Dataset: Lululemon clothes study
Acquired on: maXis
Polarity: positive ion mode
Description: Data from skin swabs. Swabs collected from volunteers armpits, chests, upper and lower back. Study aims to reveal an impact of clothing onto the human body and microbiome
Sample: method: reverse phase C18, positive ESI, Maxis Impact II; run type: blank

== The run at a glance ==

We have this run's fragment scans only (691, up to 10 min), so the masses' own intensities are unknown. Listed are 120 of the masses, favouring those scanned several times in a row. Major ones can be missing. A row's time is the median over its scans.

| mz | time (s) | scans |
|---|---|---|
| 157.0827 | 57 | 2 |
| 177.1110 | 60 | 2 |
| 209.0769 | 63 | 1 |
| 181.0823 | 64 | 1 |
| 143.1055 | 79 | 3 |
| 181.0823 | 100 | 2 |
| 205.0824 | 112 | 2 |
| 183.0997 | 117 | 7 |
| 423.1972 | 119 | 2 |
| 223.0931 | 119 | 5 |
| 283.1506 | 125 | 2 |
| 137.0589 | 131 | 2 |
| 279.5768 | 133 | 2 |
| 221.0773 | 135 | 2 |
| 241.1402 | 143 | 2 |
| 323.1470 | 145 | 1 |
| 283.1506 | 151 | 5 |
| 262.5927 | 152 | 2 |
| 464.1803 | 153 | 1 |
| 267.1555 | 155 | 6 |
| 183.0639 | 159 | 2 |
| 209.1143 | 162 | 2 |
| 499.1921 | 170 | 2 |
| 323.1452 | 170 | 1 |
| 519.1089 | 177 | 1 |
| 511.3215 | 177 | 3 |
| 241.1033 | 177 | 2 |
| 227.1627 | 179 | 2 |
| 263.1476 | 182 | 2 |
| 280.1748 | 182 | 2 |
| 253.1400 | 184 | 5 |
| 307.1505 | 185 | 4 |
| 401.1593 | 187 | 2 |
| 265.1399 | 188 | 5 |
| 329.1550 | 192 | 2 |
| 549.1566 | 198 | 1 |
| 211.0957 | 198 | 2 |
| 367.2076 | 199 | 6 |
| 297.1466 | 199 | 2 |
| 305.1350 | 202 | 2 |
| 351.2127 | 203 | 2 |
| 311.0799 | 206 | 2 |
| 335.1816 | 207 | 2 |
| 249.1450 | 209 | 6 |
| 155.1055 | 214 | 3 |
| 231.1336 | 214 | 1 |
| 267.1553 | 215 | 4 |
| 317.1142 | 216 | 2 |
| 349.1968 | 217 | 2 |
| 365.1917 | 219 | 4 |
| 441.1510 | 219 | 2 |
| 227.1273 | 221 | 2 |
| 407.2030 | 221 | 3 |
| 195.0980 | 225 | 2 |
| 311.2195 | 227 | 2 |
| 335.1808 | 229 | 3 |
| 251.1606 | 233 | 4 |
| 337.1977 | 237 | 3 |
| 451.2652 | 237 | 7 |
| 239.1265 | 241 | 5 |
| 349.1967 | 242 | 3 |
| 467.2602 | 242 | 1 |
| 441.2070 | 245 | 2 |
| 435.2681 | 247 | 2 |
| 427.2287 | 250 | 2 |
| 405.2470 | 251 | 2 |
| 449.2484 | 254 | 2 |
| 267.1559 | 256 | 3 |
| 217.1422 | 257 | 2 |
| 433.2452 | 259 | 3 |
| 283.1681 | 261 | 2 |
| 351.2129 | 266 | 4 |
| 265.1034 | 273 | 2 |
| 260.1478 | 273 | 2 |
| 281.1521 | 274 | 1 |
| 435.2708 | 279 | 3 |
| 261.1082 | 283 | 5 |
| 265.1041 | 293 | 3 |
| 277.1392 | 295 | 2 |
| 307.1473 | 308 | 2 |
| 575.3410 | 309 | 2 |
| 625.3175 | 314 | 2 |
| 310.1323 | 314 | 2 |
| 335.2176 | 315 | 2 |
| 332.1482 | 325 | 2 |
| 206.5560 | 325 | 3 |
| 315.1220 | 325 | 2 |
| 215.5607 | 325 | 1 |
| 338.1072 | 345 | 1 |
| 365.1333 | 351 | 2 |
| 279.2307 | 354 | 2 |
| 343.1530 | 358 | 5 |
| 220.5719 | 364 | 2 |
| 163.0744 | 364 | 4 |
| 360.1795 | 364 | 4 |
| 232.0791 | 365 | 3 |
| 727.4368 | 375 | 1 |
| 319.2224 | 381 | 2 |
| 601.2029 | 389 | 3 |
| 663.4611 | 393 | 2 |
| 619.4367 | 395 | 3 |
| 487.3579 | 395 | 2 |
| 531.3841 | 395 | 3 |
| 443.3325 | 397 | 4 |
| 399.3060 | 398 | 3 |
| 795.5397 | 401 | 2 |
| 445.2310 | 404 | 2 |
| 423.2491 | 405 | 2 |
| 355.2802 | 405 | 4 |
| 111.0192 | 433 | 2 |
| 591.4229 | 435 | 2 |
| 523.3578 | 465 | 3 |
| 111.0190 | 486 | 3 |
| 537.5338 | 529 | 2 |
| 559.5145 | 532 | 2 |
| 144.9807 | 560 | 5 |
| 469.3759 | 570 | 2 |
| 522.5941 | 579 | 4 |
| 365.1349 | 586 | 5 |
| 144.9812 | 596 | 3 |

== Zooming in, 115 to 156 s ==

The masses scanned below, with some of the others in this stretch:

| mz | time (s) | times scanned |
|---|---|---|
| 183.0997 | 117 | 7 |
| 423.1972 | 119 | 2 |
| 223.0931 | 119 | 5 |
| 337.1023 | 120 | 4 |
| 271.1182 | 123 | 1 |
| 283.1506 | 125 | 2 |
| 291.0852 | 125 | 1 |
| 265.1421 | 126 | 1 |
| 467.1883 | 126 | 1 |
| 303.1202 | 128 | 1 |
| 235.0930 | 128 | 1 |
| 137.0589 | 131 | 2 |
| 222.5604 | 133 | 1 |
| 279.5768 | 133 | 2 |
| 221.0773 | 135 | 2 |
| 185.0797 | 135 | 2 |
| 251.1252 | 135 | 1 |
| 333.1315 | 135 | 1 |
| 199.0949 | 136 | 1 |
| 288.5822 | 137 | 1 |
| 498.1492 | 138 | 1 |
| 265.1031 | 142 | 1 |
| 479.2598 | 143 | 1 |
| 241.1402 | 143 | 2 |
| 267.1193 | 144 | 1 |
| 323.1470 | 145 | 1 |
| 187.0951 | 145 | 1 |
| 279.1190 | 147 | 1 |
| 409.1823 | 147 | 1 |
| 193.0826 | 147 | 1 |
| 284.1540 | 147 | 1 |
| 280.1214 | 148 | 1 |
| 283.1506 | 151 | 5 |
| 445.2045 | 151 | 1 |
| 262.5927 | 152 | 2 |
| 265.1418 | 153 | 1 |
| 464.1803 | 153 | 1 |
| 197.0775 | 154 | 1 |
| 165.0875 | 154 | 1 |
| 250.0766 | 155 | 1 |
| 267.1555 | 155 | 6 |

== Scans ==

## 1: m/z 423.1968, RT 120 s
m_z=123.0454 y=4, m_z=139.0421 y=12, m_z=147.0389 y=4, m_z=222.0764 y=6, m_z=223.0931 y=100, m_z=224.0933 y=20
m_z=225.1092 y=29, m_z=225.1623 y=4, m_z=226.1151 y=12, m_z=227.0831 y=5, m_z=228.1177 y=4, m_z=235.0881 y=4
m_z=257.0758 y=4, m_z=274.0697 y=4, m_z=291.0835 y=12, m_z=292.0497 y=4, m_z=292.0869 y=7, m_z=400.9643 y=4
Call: Tentative composition C20H32NaO8+.
Annotated peaks: 123.0454 C7H7O2+; 223.0931 C10H16NaO4+; 225.1092 C10H18NaO4+; 291.0835 C13H16NaO6+

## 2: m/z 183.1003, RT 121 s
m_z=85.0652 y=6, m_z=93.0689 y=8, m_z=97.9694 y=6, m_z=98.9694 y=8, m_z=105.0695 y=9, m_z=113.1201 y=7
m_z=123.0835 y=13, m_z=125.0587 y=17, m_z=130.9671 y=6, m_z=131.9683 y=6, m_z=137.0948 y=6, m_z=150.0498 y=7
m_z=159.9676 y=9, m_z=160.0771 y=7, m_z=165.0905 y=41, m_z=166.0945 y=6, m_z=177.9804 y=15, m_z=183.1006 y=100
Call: Tentative composition C10H15O3+.

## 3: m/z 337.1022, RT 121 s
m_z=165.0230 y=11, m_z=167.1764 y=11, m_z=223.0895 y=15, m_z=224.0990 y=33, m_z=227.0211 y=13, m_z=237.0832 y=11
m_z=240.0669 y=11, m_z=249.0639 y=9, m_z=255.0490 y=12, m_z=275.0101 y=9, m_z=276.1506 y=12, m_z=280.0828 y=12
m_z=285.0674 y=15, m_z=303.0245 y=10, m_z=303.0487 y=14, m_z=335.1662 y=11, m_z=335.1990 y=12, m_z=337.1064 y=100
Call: Tentative composition C18H18NaO5+. Another ion of the same compound would help confirm this. Some main peaks are unassigned, so the spectrum may be mixed.

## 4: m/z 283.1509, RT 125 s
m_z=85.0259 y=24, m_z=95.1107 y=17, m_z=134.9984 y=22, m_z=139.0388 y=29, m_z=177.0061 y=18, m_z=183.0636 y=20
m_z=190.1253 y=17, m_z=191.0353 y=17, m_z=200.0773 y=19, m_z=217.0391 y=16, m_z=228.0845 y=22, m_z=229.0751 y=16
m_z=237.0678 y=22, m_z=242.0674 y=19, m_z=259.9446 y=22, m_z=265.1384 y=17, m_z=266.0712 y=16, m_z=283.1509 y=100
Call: Tentative composition C15H23O5+. A better scan would help confirm this. Some main peaks are unassigned, so the spectrum may be mixed.

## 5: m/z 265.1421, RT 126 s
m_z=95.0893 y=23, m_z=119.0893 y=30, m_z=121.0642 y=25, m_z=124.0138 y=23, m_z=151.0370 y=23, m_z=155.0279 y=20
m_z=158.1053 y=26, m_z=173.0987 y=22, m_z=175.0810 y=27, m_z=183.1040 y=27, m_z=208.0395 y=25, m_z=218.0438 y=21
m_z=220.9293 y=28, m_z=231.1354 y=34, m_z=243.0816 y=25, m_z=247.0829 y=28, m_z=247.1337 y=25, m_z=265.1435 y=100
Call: Tentative composition C15H21O4+. A better scan would help confirm this. Some main peaks are unassigned, so the spectrum may be mixed.

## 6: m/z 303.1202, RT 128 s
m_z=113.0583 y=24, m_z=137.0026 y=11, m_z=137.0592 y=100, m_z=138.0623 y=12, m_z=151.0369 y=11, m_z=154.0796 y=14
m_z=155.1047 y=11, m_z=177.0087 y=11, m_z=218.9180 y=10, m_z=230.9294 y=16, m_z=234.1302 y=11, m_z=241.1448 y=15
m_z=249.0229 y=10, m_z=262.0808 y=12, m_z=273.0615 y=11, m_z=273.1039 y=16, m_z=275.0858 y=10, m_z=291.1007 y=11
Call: Likely formula C17H18O5 ([M+H]+, ion C17H19O5+). A better scan would help confirm this.
Annotated peaks: 113.0583 C6H9O2+; 137.0592 C8H9O2+

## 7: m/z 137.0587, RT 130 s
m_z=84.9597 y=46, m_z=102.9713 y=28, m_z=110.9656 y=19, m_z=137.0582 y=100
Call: Tentative composition C8H9O2+. A better scan would help confirm this.

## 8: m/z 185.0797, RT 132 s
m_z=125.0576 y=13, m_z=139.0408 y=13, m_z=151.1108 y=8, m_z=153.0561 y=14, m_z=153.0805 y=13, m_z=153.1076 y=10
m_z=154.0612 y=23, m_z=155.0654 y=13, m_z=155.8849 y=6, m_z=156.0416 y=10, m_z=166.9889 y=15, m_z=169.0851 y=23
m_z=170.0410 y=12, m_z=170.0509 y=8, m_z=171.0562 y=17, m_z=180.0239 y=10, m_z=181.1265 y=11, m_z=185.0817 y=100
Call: Composition C9H13O4+; not identified further. A better scan would help confirm this.

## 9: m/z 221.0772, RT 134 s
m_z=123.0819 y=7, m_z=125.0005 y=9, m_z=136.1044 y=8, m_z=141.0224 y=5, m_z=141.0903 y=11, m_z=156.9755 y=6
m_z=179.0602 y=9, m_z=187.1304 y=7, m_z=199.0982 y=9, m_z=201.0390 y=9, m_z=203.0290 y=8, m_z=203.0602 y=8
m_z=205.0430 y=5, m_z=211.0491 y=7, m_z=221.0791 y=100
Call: Tentative composition C10H14NaO4+. Another ion of the same compound would help confirm this.

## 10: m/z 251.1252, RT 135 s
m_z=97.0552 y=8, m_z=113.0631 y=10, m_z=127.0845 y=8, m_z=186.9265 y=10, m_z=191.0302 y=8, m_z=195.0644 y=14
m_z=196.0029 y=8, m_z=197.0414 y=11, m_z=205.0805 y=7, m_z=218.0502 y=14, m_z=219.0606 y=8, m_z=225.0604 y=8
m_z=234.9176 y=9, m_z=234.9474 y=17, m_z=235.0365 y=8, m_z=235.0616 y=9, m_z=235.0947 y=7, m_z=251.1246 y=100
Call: Tentative composition C12H20NaO4+. A better scan would help confirm this.

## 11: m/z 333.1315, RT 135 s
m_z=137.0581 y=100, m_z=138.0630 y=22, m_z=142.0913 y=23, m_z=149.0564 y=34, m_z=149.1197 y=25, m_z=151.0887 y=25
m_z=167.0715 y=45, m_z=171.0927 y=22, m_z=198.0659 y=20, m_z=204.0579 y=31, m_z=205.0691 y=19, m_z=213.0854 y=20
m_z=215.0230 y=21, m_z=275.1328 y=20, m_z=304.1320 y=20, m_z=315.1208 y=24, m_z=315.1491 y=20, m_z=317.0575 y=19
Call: Tentative composition C18H21O6+. A better scan would help confirm this. Some main peaks are unassigned, so the spectrum may be mixed.

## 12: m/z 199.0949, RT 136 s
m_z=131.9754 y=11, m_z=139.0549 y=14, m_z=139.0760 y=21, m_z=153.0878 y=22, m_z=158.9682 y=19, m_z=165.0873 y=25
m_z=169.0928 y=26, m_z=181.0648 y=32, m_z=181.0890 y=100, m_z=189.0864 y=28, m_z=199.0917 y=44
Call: Composition C10H15O4+; not identified further. A better scan would help confirm this. Some main peaks are unassigned, so the spectrum may be mixed.

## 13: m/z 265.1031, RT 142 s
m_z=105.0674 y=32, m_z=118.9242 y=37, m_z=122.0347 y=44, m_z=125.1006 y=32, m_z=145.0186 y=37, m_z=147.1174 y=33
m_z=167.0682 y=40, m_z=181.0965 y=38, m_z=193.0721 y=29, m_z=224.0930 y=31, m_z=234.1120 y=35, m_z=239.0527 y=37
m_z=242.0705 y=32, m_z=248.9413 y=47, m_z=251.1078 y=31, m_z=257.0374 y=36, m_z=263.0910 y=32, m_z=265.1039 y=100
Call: Tentative composition C12H18NaO5+. Another ion of the same compound would help confirm this.

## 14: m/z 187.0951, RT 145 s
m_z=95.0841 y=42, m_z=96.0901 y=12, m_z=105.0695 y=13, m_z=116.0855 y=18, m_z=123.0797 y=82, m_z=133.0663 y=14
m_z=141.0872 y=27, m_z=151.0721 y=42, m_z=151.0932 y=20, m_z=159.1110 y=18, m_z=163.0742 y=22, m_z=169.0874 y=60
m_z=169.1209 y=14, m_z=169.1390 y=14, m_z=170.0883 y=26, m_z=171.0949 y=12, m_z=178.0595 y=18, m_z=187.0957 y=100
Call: Likely formula C9H14O4 ([M+H]+, ion C9H15O4+).

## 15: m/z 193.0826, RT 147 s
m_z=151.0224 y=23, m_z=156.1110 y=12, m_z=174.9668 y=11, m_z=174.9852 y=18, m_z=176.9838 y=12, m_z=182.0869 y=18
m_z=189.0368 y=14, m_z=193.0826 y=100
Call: Tentative composition C9H14NaO3+. A better scan would help confirm this.

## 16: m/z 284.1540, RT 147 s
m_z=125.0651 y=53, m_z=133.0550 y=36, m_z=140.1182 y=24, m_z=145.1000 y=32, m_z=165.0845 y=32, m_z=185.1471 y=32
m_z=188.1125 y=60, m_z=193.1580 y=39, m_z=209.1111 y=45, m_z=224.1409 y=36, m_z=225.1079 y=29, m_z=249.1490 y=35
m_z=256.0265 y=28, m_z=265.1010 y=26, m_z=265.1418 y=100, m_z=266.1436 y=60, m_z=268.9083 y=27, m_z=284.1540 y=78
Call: Precursor loses H2O to 266.1436.

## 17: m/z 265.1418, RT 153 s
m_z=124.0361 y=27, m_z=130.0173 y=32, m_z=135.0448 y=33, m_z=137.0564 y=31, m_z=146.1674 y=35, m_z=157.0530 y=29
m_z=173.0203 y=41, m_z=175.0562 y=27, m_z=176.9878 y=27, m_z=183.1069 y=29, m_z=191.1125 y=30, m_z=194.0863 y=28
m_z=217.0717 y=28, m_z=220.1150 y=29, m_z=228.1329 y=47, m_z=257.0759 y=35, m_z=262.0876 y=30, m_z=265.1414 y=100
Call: Tentative composition C15H21O4+. A better scan would help confirm this. Some main peaks are unassigned, so the spectrum may be mixed.

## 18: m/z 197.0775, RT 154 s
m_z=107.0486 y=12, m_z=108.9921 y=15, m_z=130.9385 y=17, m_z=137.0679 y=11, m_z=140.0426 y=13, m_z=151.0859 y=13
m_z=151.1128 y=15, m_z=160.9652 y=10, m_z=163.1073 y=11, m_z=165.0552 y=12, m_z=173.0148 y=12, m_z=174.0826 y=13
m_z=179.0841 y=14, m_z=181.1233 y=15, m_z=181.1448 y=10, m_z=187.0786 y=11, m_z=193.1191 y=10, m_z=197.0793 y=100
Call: Tentative composition C8H14NaO4+. A better scan would help confirm this.

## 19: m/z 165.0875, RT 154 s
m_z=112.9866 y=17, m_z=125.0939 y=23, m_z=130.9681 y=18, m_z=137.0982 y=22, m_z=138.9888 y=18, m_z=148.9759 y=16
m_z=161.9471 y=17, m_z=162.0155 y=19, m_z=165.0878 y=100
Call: Tentative composition C8H14NaO2+. A better scan would help confirm this.

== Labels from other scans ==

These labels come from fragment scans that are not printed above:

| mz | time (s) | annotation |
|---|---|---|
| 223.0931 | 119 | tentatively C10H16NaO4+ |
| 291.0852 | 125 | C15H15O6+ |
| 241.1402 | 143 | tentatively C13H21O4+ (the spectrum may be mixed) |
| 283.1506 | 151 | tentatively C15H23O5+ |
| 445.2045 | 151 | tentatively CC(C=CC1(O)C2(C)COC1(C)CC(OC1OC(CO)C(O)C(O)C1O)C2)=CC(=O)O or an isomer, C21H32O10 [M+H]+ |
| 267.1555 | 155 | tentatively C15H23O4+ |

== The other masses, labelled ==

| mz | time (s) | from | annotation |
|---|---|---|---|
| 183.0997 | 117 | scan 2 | tentatively C10H15O3+ |
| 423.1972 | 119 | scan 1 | tentatively C20H32NaO8+ |
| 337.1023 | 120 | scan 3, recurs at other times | tentatively C18H18NaO5+ (the spectrum may be mixed) (perhaps background, or a peak's tail) |
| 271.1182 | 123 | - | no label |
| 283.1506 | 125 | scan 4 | tentatively C15H23O5+ (the spectrum may be mixed) |
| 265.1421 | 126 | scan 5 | tentatively C15H21O4+ (the spectrum may be mixed) |
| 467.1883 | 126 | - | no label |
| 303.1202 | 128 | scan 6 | probably C17H18O5 [M+H]+ |
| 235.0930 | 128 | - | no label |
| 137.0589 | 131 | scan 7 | tentatively C8H9O2+ |
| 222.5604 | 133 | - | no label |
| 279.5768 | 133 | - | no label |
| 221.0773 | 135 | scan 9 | tentatively C10H14NaO4+ |
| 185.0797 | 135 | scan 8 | probably C9H13O4+ |
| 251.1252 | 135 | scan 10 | tentatively C12H20NaO4+ |
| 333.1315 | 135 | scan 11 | tentatively C18H21O6+ (the spectrum may be mixed) |
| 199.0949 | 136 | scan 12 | probably C10H15O4+ (the spectrum may be mixed) |
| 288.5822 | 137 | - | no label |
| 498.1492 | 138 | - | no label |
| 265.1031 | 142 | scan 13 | tentatively C12H18NaO5+ |
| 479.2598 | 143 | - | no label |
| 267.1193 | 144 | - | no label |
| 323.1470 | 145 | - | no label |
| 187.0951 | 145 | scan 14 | probably C9H14O4 [M+H]+ |
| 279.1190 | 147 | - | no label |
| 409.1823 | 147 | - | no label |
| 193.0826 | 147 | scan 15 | tentatively C9H14NaO3+ |
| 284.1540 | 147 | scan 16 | no label |
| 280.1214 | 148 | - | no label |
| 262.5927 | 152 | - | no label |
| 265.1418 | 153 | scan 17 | tentatively C15H21O4+ (the spectrum may be mixed) |
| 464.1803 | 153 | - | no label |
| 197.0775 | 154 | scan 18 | tentatively C8H14NaO4+ |
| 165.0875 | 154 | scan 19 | tentatively C8H14NaO2+ |
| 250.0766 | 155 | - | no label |